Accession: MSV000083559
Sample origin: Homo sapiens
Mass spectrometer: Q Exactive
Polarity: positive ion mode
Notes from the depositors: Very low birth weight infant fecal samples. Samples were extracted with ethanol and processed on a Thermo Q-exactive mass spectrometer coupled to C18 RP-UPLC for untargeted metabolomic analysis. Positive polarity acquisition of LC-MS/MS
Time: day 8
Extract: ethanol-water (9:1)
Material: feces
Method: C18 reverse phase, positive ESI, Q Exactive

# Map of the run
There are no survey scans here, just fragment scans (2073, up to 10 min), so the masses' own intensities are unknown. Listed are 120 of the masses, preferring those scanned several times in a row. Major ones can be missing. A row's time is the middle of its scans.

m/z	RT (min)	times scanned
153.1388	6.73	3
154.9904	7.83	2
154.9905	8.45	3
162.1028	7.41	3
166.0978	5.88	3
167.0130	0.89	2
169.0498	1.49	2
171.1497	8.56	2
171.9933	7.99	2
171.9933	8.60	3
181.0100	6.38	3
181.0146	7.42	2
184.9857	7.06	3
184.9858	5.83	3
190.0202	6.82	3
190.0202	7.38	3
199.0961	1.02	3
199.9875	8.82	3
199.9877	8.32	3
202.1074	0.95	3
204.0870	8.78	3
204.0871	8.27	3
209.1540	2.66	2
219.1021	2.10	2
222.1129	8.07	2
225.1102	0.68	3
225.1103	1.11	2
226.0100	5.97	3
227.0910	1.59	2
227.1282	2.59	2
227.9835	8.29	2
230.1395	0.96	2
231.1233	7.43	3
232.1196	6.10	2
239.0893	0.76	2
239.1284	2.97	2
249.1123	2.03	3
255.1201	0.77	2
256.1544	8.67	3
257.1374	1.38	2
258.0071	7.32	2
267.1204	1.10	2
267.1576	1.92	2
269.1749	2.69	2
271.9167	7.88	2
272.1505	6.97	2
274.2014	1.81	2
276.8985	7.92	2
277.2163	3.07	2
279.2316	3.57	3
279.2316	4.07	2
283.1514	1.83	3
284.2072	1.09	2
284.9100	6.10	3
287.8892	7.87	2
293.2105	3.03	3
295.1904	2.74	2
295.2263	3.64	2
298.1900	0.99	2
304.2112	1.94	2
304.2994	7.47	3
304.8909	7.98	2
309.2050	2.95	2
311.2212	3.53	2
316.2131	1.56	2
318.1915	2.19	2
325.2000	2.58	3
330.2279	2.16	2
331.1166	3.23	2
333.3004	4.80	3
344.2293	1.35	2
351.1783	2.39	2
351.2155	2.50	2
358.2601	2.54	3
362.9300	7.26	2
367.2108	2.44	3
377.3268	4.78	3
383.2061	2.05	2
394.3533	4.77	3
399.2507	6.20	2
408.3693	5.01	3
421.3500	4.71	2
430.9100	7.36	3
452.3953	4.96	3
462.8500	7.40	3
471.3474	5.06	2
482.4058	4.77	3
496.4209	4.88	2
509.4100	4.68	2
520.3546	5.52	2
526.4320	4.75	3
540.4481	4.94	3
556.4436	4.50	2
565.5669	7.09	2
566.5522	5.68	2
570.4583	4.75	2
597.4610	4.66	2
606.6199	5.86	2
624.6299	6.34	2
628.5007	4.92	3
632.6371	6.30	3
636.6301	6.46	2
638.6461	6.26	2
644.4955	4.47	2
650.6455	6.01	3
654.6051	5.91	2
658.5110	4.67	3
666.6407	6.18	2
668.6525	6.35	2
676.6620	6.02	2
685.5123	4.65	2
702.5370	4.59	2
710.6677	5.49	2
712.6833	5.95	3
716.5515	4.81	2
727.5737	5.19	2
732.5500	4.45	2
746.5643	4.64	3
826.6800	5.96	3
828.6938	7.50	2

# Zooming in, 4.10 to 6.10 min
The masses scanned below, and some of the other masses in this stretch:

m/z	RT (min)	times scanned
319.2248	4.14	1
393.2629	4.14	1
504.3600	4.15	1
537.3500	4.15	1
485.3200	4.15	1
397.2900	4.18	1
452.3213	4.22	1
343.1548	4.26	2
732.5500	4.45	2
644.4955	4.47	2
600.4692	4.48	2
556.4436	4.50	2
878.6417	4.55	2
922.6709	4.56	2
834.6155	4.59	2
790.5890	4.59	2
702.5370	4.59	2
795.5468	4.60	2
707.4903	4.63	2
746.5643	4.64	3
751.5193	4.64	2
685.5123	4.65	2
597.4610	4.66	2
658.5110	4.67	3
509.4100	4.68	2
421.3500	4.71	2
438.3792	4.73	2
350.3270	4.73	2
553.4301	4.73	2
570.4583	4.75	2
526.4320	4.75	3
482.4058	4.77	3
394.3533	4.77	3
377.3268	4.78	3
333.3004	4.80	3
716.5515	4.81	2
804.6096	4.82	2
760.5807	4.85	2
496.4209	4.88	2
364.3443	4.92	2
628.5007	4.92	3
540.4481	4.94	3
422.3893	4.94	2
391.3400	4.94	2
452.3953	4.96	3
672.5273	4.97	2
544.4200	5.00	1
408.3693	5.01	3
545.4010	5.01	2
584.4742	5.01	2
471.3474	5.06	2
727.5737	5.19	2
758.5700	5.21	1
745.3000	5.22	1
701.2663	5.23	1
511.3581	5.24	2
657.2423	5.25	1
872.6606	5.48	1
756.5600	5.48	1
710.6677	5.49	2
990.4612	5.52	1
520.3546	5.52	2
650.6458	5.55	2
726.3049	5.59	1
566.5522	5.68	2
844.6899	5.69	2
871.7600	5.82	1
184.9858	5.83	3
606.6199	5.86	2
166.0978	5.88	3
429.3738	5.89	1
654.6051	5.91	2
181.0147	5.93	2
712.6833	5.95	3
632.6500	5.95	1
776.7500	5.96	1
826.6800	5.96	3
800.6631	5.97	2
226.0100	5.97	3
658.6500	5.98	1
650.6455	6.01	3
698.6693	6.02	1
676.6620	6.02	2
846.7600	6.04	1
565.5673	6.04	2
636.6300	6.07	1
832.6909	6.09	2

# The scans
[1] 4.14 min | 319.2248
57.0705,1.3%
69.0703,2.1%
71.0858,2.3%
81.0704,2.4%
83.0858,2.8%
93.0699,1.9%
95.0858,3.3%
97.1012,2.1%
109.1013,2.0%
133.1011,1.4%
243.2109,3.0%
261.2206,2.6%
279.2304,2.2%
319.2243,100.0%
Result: Small ions: 133.1011 C10H13+, 109.1013 C8H13+, 97.1012 C7H13+, 95.0858 C7H11+, 93.0699 C7H9+, 83.0858 C6H11+, 81.0704 C6H9+, 71.0858 C5H11+, 69.0703 C5H9+, 57.0705 C4H9+. Candidate ion formulas, none certain: C18H32NaO3+ 0.20. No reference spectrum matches.

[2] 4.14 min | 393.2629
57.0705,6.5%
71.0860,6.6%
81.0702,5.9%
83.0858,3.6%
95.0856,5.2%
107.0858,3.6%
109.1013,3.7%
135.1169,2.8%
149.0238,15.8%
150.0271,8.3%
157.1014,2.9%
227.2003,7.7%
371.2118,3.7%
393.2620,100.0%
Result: C21H38NaO5+; most likely C21H38O5 as [M+Na]+. No structure assigned. Confidence 0.79.
Assigned peaks: 57.0705: C4H9+; 71.0860: C5H11+; 81.0702: C6H9+; 83.0858: C6H11+; 95.0856: C7H11+; 107.0858: C8H11+; 109.1013: C8H13+; 135.1169: C10H15+; 157.1014: C12H13+; 227.2003: C14H27O2+; 393.2620: C21H38NaO5+ (precursor)

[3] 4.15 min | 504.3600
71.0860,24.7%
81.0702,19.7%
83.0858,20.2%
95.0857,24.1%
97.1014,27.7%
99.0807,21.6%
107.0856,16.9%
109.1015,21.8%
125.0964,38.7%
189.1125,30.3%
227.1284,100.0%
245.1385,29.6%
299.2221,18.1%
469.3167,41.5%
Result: Small ions: 109.1015 C8H13+, 107.0856 C8H11+, 97.1014 C7H13+, 95.0857 C7H11+, 83.0858 C6H11+, 81.0702 C6H9+, 71.0860 C5H11+. No formula scored well. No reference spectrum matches.

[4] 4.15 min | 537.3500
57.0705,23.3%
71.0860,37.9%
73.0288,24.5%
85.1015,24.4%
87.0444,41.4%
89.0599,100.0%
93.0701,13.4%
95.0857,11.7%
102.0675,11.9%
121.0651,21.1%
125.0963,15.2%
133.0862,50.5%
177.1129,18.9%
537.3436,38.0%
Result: Small ions: 95.0857 C7H11+, 93.0701 C7H9+, 89.0599 C4H9O2+, 87.0444 C4H7O2+, 85.1015 C6H13+, 73.0288 C3H5O2+, 71.0860 C5H11+, 57.0705 C4H9+. Often a marker: 89.0599 (polyethylene glycol unit); isomers are possible. No formula scored well. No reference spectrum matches.

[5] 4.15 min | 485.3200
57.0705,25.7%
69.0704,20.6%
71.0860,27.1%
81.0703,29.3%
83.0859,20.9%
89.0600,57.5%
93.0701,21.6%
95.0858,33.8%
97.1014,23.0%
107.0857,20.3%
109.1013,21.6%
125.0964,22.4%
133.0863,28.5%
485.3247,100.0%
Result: Small ions: 109.1013 C8H13+, 107.0857 C8H11+, 97.1014 C7H13+, 95.0858 C7H11+, 93.0701 C7H9+, 89.0600 C4H9O2+, 83.0859 C6H11+, 81.0703 C6H9+, 71.0860 C5H11+, 69.0704 C5H9+, 57.0705 C4H9+. Often a marker: 89.0600 (polyethylene glycol unit); isomers are possible. No formula scored well. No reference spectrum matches.

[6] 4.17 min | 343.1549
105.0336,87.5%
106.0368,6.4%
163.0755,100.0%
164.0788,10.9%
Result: [M+H]+ of C20H22O5; best candidate, uncertain: Di(propylene glycol) dibenzoate, CC(COCC(C)OC(=O)c1ccccc1)OC(=O)c1ccccc1. Confidence 0.61.
Assigned peaks: 105.0336: C7H5O+; 163.0755: C10H11O2+
Candidates for C20H22O5 [M+H]+, with the chance of each: Di(propylene glycol) dibenzoate, CC(COCC(C)OC(=O)c1ccccc1)OC(=O)c1ccccc1 (0.61); 2-(2-benzoyloxypropoxy)propyl benzoate, CC(COC(=O)c1ccccc1)OCC(C)OC(=O)c1ccccc1 (0.11); 3-(3-benzoyloxypropoxy)propyl benzoate, O=C(OCCCOCCCOC(=O)c1ccccc1)c1ccccc1 (0.10); 2-(1-benzoyloxypropan-2-yloxy)propyl benzoate, CC(COC(=O)c1ccccc1)OC(C)COC(=O)c1ccccc1 (0.09); not listed (0.09)

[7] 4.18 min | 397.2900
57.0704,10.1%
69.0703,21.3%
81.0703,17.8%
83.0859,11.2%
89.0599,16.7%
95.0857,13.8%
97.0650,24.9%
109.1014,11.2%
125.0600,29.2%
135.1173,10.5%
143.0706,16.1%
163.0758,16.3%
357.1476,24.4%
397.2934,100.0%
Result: Small ions: 135.1173 C10H15+, 109.1014 C8H13+, 95.0857 C7H11+, 89.0599 C4H9O2+, 83.0859 C6H11+, 81.0703 C6H9+, 69.0703 C5H9+, 57.0704 C4H9+. Often a marker: 89.0599 (polyethylene glycol unit); isomers are possible. No formula scored well. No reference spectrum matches.

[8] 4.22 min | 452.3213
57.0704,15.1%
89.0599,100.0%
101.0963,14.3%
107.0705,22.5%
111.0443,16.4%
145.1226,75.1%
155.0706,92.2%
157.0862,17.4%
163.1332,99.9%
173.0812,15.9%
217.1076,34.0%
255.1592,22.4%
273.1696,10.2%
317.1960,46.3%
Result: [M+NH4]+ of C22H42O8, probably Bis[2-(2-butoxyethoxy)ethyl] hexandioate, CCCCOCCOCCOC(=O)CCCCC(=O)OCCOCCOCCCC. Confidence 0.71.
Assigned peaks: 57.0704: C4H9+ (*CCCC); 89.0599: C4H9O2+; 101.0963: C6H13O+ (*CCOCCCC); 107.0705: C4H11O3+; 111.0443: C6H7O2+; 145.1226: C8H17O2+ (*CCOCCOCCCC); 155.0706: C8H11O3+; 157.0862: C8H13O3+; 163.1332: C8H19O3+ (*OCCOCCOCCCC); 173.0812: C8H13O4+; 217.1076: C10H17O5+
Candidates for C22H42O8 [M+NH4]+, with the chance of each: Bis[2-(2-butoxyethoxy)ethyl] hexandioate, CCCCOCCOCCOC(=O)CCCCC(=O)OCCOCCOCCCC (0.71); bis[2-(2-butoxyethoxy)ethyl] 2-propylpropanedioate, CCCCOCCOCCOC(=O)C(CCC)C(=O)OCCOCCOCCCC (0.03); not listed (0.26)

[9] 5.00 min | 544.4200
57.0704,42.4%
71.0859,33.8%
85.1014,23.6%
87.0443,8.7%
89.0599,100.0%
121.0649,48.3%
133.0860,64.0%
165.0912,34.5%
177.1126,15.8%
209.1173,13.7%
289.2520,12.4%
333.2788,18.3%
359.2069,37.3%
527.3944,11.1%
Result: C30H58NO7+; most likely C30H54O7 as [M+NH4]+. No structure assigned. This scan alone may not settle the call. Confidence 0.87.
Assigned peaks: 57.0704: C4H9+; 71.0859: C5H11+; 85.1014: C6H13+; 87.0443: C4H7O2+; 121.0649: C8H9O+; 165.0912: C10H13O2+; 209.1173: C12H17O3+; 289.2520: C20H33O+; 359.2069: C18H31O7+; 527.3944: C30H55O7+

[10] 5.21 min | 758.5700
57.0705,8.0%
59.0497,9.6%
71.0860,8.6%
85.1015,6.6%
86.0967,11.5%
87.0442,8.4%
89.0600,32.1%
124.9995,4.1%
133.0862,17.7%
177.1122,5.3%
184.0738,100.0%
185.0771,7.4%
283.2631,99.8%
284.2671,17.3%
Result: Lipid: PC 34:2 (C42H80NO8P, [M+H]+). Only the total of carbons and double bonds is known.
Assigned peaks: 57.0705: C4H9+; 59.0497: C3H7O+; 71.0860: C5H11+; 85.1015: C6H13+; 86.0967: C5H12N+; 87.0442: C4H7O2+; 124.9995: C2H6O4P+; 184.0738: C5H15NO4P+; 283.2631: C18H35O2+

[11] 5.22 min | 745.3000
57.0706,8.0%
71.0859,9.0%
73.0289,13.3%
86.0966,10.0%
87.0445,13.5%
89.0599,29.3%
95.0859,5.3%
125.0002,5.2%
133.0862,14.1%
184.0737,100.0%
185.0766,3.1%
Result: Small ions: 95.0859 C7H11+, 89.0599 C4H9O2+, 87.0445 C4H7O2+, 86.0966 C5H12N+, 73.0289 C3H5O2+, 71.0859 C5H11+, 57.0706 C4H9+. Often a marker: 89.0599 (polyethylene glycol unit); isomers are possible. No formula scored well. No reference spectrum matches.

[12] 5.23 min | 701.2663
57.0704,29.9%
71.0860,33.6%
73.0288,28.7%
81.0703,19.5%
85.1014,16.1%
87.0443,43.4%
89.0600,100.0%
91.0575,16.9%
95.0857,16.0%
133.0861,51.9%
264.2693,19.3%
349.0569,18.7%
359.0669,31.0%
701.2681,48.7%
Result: Precursor ion composition C24H49N2O19S+; no structure assigned.
Assigned peaks: 57.0704: C4H9+; 71.0860: C5H11+; 73.0288: C3H5O2+; 81.0703: C6H9+; 85.1014: C6H13+; 87.0443: C4H7O2+; 89.0600: C4H9O2+; 91.0575: C4H11S+; 95.0857: C7H11+; 133.0861: C6H13O3+; 264.2693: C18H34N+; 701.2681: C24H49N2O19S+ (precursor)

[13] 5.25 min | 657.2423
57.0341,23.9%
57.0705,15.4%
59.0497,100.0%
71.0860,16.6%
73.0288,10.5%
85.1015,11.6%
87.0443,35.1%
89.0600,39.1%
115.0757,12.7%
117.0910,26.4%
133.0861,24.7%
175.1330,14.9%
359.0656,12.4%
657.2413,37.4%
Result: Small ions: 89.0600 C4H9O2+, 87.0443 C4H7O2+, 85.1015 C6H13+, 73.0288 C3H5O2+, 71.0860 C5H11+, 59.0497 C3H7O+, 57.0705 C4H9+, 57.0341 C3H5O+. Often a marker: 89.0600 (polyethylene glycol unit); isomers are possible. Candidate ion formulas, none certain: C30H41O16+ 0.24. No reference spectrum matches.

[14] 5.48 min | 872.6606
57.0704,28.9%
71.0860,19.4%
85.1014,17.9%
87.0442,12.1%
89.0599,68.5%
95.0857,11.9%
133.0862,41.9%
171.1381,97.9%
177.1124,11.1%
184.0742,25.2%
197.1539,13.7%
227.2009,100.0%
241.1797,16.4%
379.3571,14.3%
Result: Small ions: 95.0857 C7H11+, 89.0599 C4H9O2+, 87.0442 C4H7O2+, 85.1014 C6H13+, 71.0860 C5H11+, 57.0704 C4H9+. Often a marker: 89.0599 (polyethylene glycol unit); isomers are possible. No formula scored well. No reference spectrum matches.

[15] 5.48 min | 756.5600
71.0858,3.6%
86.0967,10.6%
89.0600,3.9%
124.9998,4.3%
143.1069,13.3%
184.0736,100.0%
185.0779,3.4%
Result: C42H79NO8P+; most likely C42H78NO8P as [M+H]+. No structure assigned. Confidence 0.95. Class: Glycerophospholipids.
Assigned peaks: 86.0967: C5H12N+; 124.9998: C2H6O4P+; 143.1069: C8H15O2+; 184.0736: C5H15NO4P+

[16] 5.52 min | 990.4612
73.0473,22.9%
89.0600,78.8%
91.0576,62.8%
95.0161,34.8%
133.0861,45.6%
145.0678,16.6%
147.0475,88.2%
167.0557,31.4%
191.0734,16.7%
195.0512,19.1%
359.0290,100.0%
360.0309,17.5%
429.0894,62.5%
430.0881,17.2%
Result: Small ions: 89.0600 C4H9O2+. Often a marker: 89.0600 (polyethylene glycol unit); isomers are possible. No formula scored well. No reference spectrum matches.

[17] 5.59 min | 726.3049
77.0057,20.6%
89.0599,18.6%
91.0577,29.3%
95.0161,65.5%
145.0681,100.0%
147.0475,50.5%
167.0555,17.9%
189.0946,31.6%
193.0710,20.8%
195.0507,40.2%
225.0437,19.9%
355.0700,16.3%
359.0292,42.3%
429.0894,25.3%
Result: Formula only (level 4): ion C30H53N3O13PS+; adduct uncertain.
Assigned peaks: 77.0057: C2H5OS+; 89.0599: C4H9O2+; 91.0577: C4H11S+; 95.0161: C2H7O2S+; 145.0681: C7H13OS+; 147.0475: C6H11O2S+; 167.0555: C5H11O6+; 189.0946: C9H17O2S+; 193.0710: C7H13O6+; 195.0507: C6H11O7+; 429.0894: C13H22N2O12P+

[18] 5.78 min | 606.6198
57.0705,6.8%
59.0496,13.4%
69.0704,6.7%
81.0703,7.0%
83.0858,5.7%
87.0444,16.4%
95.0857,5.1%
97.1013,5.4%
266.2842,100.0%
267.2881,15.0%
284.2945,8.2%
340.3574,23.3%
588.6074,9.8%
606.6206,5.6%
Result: The ion is C40H80NO2+. Confidence 0.93.
Assigned peaks: 57.0705: C4H9+; 59.0496: C3H7O+; 69.0704: C5H9+; 81.0703: C6H9+; 83.0858: C6H11+; 87.0444: C4H7O2+; 95.0857: C7H11+; 97.1013: C7H13+; 266.2842: C18H36N+; 284.2945: C18H38NO+; 340.3574: C22H46NO+; 588.6074: C40H78NO+; 606.6206: C40H80NO2+ (precursor)

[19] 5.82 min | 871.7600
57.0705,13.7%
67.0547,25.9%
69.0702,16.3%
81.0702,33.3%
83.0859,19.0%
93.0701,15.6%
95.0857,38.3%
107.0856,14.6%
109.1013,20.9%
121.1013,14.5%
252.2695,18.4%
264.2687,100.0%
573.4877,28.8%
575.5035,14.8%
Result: Best ion formula, uncertain: C55H100NO6+. The selected precursor is its M+1 isotope peak. Confidence 0.78.

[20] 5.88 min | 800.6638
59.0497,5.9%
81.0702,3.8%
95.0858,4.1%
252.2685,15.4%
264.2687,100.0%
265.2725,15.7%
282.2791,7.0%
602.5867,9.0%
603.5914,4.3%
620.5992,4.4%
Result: [M+H]+ of HexCer 40:1;O3, C46H89NO9. Confidence 0.94.
Assigned peaks: 59.0497: C3H7O+; 95.0858: C7H11+; 252.2685: C17H34N+; 264.2687: C18H34N+; 282.2791: C18H36NO+; 602.5867: C40H76NO2+; 620.5992: C40H78NO3+

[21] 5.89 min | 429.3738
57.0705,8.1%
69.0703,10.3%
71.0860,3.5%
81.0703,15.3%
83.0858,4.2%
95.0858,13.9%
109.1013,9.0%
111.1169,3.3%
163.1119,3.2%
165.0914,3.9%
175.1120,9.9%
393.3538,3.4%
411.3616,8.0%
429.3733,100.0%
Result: C29H49O2+; most likely C29H48O2 as [M+H]+. No structure assigned. Confidence 0.94. Class: Steroids and steroid derivatives.
Assigned peaks: 57.0705: C4H9+; 69.0703: C5H9+; 71.0860: C5H11+; 81.0703: C6H9+; 83.0858: C6H11+; 95.0858: C7H11+; 109.1013: C8H13+; 111.1169: C8H15+; 163.1119: C11H15O+; 165.0914: C10H13O2+; 175.1120: C12H15O+; 393.3538: C29H45+; 411.3616: C29H47O+; 429.3733: C29H49O2+ (precursor)
Candidates for C29H48O2 [M+H]+, with the chance of each: CCC(CCC(C)C1CCC2C3C(=O)C=C4CC(O)CCC4(C)C3CCC12C)C(C)C (0.46); Stigmastane-3,6-dione, CCC(CCC(C)C1CCC2C3CC(=O)C4CC(=O)CCC4(C)C3CCC12C)C(C)C (0.08); CCC(CCC(C)C1CCC2C3C(C=O)=C4CC(O)CCC4(C)C3CCC12C)C(C)C (0.04); CCC(CCC(C)C1CCC2C3C(=O)C(=O)C4CCCCC4(C)C3CCC12C)C(C)C (0.03); not listed (0.39)

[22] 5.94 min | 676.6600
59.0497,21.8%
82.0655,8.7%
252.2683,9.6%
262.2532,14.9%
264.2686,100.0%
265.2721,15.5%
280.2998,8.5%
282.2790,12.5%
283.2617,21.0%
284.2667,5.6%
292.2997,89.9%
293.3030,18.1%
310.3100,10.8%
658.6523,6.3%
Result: Lipid: Cer 44:2;O2 (C44H85NO3, [M+H]+).
Assigned peaks: 59.0497: C3H7O+; 82.0655: C5H8N+; 252.2683: C17H34N+; 262.2532: C18H32N+; 264.2686: C18H34N+; 280.2998: C19H38N+; 282.2790: C18H36NO+; 292.2997: C20H38N+; 310.3100: C20H40NO+; 658.6523: C44H84NO2+

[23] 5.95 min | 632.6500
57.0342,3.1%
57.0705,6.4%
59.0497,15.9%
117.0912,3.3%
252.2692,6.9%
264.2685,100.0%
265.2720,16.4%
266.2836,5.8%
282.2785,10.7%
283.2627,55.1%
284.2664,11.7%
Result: Small ions: 59.0497 C3H7O+, 57.0705 C4H9+. No formula scored well. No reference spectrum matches.

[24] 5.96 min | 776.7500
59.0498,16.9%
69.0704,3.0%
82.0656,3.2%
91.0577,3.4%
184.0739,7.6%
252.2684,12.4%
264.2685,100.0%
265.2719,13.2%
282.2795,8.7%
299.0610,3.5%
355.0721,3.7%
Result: C50H98NO4+; most likely C50H97NO4 as [M+H]+. No structure assigned. Confidence 0.76.
Assigned peaks: 59.0498: C3H7O+; 252.2684: C17H34N+; 264.2685: C18H34N+; 282.2795: C18H36NO+

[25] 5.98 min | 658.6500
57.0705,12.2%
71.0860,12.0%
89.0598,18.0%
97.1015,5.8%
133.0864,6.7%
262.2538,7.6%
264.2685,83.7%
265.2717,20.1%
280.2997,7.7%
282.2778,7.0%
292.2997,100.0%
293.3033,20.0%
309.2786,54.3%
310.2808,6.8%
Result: Elutes with scan 22, and the two masses fit one molecule, C44H85NO3, as [M+H]+ there and [M+H-H2O]+ here. ceramide; Cer 44:2;O2; C44H85NO3; [M+H-H2O]+.
Assigned peaks: 57.0705: C4H9+; 71.0860: C5H11+; 97.1015: C7H13+; 262.2538: C18H32N+; 264.2685: C18H34N+; 280.2997: C19H38N+; 282.2778: C18H36NO+; 292.2997: C20H38N+; 309.2786: C20H37O2+

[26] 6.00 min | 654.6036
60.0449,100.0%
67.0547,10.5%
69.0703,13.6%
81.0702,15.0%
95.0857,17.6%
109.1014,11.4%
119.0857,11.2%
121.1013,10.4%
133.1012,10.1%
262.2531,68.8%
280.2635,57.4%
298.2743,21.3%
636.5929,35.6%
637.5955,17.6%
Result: The ion is C40H80NO5+. Confidence 1.00.
Assigned peaks: 60.0449: C2H6NO+; 67.0547: C5H7+; 69.0703: C5H9+; 81.0702: C6H9+; 95.0857: C7H11+; 109.1014: C8H13+; 119.0857: C9H11+; 121.1013: C9H13+; 133.1012: C10H13+; 262.2531: C18H32N+; 280.2635: C18H34NO+; 298.2743: C18H36NO2+; 636.5929: C40H78NO4+

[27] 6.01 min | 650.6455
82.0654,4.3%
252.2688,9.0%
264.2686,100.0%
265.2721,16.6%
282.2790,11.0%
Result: [M+H]+ of Cer 18:1;O2/24:0, C42H83NO3 (rule-based lipid annotation). Double-bond positions are not determined.
Assigned peaks: 82.0654: C5H8N+; 252.2688: C17H34N+; 264.2686: C18H34N+; 282.2790: C18H36NO+

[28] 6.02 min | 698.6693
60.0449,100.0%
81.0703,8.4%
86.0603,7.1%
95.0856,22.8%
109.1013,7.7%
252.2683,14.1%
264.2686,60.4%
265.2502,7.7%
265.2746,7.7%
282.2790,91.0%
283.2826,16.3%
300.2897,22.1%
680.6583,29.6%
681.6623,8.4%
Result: C43H88NO5+; most likely C43H87NO5 as [M+H]+. No structure assigned. Confidence 0.99.
Assigned peaks: 60.0449: C2H6NO+; 81.0703: C6H9+; 86.0603: C4H8NO+; 95.0856: C7H11+; 109.1013: C8H13+; 252.2683: C17H34N+; 264.2686: C18H34N+; 282.2790: C18H36NO+; 300.2897: C18H38NO2+; 680.6583: C43H86NO4+

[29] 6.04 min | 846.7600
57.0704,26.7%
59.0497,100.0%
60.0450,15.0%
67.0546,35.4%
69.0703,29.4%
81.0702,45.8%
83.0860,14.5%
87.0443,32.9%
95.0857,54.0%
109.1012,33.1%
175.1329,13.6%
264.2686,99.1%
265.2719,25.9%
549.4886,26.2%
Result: Best ion formula, uncertain: C53H100NO6+. Confidence 0.90. Class: Glycerolipids. This scan alone may not settle the call.
Assigned peaks: 57.0704: C4H9+; 59.0497: C3H7O+; 67.0546: C5H7+; 69.0703: C5H9+; 81.0702: C6H9+; 83.0860: C6H11+; 87.0443: C4H7O2+; 95.0857: C7H11+; 109.1012: C8H13+; 175.1329: C9H19O3+; 264.2686: C18H34N+; 549.4886: C35H65O4+

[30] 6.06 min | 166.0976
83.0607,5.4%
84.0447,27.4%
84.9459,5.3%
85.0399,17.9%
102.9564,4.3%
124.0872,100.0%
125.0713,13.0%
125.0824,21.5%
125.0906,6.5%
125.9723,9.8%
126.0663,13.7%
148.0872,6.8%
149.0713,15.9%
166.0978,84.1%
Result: The ion is C8H12N3O+. Confidence 1.00.
Assigned peaks: 83.0607: C4H7N2+; 84.0447: C4H6NO+; 85.0399: C3H5N2O+; 124.0872: C6H10N3+; 125.0713: C6H9N2O+; 126.0663: C5H8N3O+; 148.0872: C8H10N3+; 149.0713: C8H9N2O+; 166.0978: C8H12N3O+ (precursor)

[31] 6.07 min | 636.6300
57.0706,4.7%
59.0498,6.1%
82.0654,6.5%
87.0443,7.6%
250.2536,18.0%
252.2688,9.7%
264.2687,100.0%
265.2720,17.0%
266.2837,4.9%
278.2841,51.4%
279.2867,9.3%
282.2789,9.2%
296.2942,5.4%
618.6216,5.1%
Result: [M+H]+ of Cer 41:1;O2, C41H81NO3 (rule-based lipid annotation).
Assigned peaks: 57.0706: C4H9+; 59.0498: C3H7O+; 82.0654: C5H8N+; 87.0443: C4H7O2+; 250.2536: C17H32N+; 252.2688: C17H34N+; 264.2687: C18H34N+; 266.2837: C18H36N+; 278.2841: C19H36N+; 282.2789: C18H36NO+; 296.2942: C19H38NO+; 618.6216: C41H80NO2+

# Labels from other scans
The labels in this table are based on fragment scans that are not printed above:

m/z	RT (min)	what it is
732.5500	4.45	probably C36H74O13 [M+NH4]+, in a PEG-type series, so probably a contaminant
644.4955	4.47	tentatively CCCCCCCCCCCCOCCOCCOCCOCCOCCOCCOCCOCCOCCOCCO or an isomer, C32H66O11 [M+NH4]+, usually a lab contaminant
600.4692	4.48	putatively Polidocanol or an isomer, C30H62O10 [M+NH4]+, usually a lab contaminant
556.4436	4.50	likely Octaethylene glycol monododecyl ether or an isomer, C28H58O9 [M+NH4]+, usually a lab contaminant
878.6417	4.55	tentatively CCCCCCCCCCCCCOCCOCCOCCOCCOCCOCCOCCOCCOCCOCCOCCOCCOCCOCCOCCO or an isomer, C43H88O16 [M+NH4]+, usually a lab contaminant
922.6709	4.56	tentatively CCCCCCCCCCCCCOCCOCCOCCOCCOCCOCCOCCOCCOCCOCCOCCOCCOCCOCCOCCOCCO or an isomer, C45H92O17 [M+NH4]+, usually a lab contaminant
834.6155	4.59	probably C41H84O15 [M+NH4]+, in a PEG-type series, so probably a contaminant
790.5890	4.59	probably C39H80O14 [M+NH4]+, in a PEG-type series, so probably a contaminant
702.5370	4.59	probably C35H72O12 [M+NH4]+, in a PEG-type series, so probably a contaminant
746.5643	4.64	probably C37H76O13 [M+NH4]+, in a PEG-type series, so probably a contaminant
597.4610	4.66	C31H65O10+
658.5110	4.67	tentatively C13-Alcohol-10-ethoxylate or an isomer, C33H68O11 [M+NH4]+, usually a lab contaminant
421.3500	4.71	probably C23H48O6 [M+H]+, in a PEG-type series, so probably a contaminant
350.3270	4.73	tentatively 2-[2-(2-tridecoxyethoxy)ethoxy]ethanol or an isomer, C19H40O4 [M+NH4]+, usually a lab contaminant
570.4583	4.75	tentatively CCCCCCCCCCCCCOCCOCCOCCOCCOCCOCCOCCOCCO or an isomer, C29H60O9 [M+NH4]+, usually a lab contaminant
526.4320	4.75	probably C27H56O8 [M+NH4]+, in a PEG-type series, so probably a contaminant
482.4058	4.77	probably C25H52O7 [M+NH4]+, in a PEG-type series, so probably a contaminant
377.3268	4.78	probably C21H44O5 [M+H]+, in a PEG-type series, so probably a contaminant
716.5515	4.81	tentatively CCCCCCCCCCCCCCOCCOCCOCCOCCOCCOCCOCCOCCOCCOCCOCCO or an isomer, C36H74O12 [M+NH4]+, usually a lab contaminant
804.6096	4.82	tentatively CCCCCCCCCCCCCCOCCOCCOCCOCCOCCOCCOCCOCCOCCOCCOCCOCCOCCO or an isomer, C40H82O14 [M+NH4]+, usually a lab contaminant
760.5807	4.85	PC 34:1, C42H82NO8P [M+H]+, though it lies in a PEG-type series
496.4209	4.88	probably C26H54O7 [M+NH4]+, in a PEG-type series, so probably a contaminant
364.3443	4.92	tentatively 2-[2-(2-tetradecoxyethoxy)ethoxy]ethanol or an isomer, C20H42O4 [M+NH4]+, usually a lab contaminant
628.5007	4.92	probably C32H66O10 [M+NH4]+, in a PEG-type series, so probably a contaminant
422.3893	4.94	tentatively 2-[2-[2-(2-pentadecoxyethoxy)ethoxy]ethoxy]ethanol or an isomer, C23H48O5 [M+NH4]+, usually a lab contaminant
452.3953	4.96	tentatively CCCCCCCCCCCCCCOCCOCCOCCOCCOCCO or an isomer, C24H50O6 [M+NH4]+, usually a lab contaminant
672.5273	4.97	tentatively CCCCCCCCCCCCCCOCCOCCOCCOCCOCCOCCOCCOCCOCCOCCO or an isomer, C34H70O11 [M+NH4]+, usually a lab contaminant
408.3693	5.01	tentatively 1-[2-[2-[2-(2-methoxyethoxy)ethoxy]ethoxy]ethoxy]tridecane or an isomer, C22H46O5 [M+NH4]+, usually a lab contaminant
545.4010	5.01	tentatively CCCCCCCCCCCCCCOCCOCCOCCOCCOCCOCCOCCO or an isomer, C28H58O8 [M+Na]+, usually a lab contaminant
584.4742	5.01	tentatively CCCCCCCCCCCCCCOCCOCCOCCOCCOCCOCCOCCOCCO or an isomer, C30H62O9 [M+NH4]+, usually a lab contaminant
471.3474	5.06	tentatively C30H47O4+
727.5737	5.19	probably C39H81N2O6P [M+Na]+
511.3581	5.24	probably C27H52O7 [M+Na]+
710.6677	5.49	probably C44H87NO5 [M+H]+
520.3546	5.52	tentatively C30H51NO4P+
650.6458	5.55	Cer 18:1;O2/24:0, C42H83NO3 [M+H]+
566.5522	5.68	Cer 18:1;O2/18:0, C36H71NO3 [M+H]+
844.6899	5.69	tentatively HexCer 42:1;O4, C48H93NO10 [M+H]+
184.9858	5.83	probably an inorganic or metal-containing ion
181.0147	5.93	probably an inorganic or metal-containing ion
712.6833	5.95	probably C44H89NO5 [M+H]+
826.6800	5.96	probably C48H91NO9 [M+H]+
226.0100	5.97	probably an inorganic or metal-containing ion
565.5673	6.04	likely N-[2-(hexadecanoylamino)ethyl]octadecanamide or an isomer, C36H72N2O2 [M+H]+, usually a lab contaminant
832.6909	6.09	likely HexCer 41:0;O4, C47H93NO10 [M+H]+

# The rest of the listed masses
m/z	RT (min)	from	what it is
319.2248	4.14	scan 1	unknown
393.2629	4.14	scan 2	probably C21H38O5 [M+Na]+
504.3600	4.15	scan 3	unknown
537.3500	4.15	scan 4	unknown
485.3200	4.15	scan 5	unknown
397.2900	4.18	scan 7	unknown
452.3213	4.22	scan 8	likely Bis[2-(2-butoxyethoxy)ethyl] hexandioate, C22H42O8 [M+NH4]+, usually a lab contaminant
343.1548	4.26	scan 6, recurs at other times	tentatively Di(propylene glycol) dibenzoate, C20H22O5 [M+H]+, usually a lab contaminant (perhaps background, or a peak's tail)
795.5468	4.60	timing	probably [M+Na]+ of the molecule that gives 790.5890 (C39H80O14), in a PEG-type series, so probably a contaminant
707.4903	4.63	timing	probably [M+Na]+ of the molecule that gives 702.5370 (C35H72O12), in a PEG-type series, so probably a contaminant
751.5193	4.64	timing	probably [M+Na]+ of the molecule that gives 746.5643 (C37H76O13), in a PEG-type series, so probably a contaminant
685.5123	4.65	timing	probably [M+H]+ of the molecule that gives 702.5370 (C35H72O12), in a PEG-type series, so probably a contaminant
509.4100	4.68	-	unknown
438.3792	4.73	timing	probably [M+NH4]+ of the molecule that gives 421.3500 (C23H48O6), in a PEG-type series, so probably a contaminant
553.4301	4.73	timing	probably [M+H]+ of the molecule that gives 570.4583 (tentatively CCCCCCCCCCCCCOCCOCCOCCOCCOCCOCCOCCOCCO or an isomer), usually a lab contaminant
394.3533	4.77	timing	probably [M+NH4]+ of the molecule that gives 377.3268 (C21H44O5), in a PEG-type series, so probably a contaminant
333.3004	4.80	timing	probably [M+H]+ of the molecule that gives 350.3270 (tentatively 2-[2-(2-tridecoxyethoxy)ethoxy]ethanol or an isomer), usually a lab contaminant
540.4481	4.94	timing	probably [M+NH4]+ of the molecule that gives 545.4010 (tentatively CCCCCCCCCCCCCCOCCOCCOCCOCCOCCOCCOCCO or an isomer), usually a lab contaminant
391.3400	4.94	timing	probably [M+H]+ of the molecule that gives 408.3693 (C22H46O5), usually a lab contaminant
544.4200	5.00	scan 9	probably C30H54O7 [M+NH4]+, in a PEG-type series, so probably a contaminant
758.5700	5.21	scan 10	PC 34:2, C42H80NO8P [M+H]+
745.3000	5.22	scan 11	unknown
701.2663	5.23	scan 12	C24H49N2O19S+
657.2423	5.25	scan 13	unknown
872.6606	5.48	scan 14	unknown
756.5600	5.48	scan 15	probably C42H78NO8P [M+H]+
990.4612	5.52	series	probably a PEG-type polymer or detergent, in a series with steps of C2H4O
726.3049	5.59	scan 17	C30H53N3O13PS+
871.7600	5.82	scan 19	perhaps an isotope peak of C55H100NO6+
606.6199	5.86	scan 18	C40H80NO2+
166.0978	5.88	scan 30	C8H12N3O+
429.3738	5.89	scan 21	probably C29H48O2 [M+H]+
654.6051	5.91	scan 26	C40H80NO5+
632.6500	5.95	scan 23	unknown
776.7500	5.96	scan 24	probably C50H97NO4 [M+H]+
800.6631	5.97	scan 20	HexCer 40:1;O3, C46H89NO9 [M+H]+
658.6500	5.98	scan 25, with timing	probably [M+H-H2O]+ of the molecule that gives 676.6620 (Cer 44:2;O2)
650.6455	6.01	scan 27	Cer 18:1;O2/24:0, C42H83NO3 [M+H]+
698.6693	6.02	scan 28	probably C43H87NO5 [M+H]+
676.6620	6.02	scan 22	Cer 44:2;O2, C44H85NO3 [M+H]+
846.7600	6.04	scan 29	tentatively C53H100NO6+
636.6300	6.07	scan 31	Cer 41:1;O2, C41H81NO3 [M+H]+

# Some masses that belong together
- At 4.59 min, 2 masses probably come from one molecule, C39H80O14, in a PEG-type series, so probably a contaminant: 790.5890 [M+NH4]+ and 795.5468 [M+Na]+.
- At 4.59 min, 3 masses probably come from one molecule, C35H72O12, in a PEG-type series, so probably a contaminant: 702.5370 [M+NH4]+, 685.5123 [M+H]+ and 707.4903 [M+Na]+.
- At 4.64 min, 2 masses probably come from one molecule, C37H76O13, in a PEG-type series, so probably a contaminant: 746.5643 [M+NH4]+ and 751.5193 [M+Na]+.
- At 4.71 min, 2 masses probably come from one molecule, C23H48O6, in a PEG-type series, so probably a contaminant: 421.3500 [M+H]+ and 438.3792 [M+NH4]+.
- At 4.73 min, 2 masses probably come from one molecule, tentatively 2-[2-(2-tridecoxyethoxy)ethoxy]ethanol or an isomer (C19H40O4), usually a lab contaminant: 350.3270 [M+NH4]+ and 333.3004 [M+H]+.
- At 4.75 min, 2 masses probably come from one molecule, tentatively CCCCCCCCCCCCCOCCOCCOCCOCCOCCOCCOCCOCCO or an isomer (C29H60O9), usually a lab contaminant: 570.4583 [M+NH4]+ and 553.4301 [M+H]+.
- At 4.78 min, 2 masses probably come from one molecule, C21H44O5, in a PEG-type series, so probably a contaminant: 377.3268 [M+H]+ and 394.3533 [M+NH4]+.
- At 5.01 min, 2 masses probably come from one molecule, tentatively 1-[2-[2-[2-(2-methoxyethoxy)ethoxy]ethoxy]ethoxy]tridecane or an isomer (C22H46O5), usually a lab contaminant: 408.3693 [M+NH4]+ and 391.3400 [M+H]+.
- At 5.01 min, 2 masses probably come from one molecule, tentatively CCCCCCCCCCCCCCOCCOCCOCCOCCOCCOCCOCCO or an isomer (C28H58O8), usually a lab contaminant: 545.4010 [M+Na]+ and 540.4481 [M+NH4]+.
- At 6.02 min, 2 masses probably come from one molecule, Cer 44:2;O2 (C44H85NO3): 676.6620 [M+H]+ and 658.6500 [M+H-H2O]+.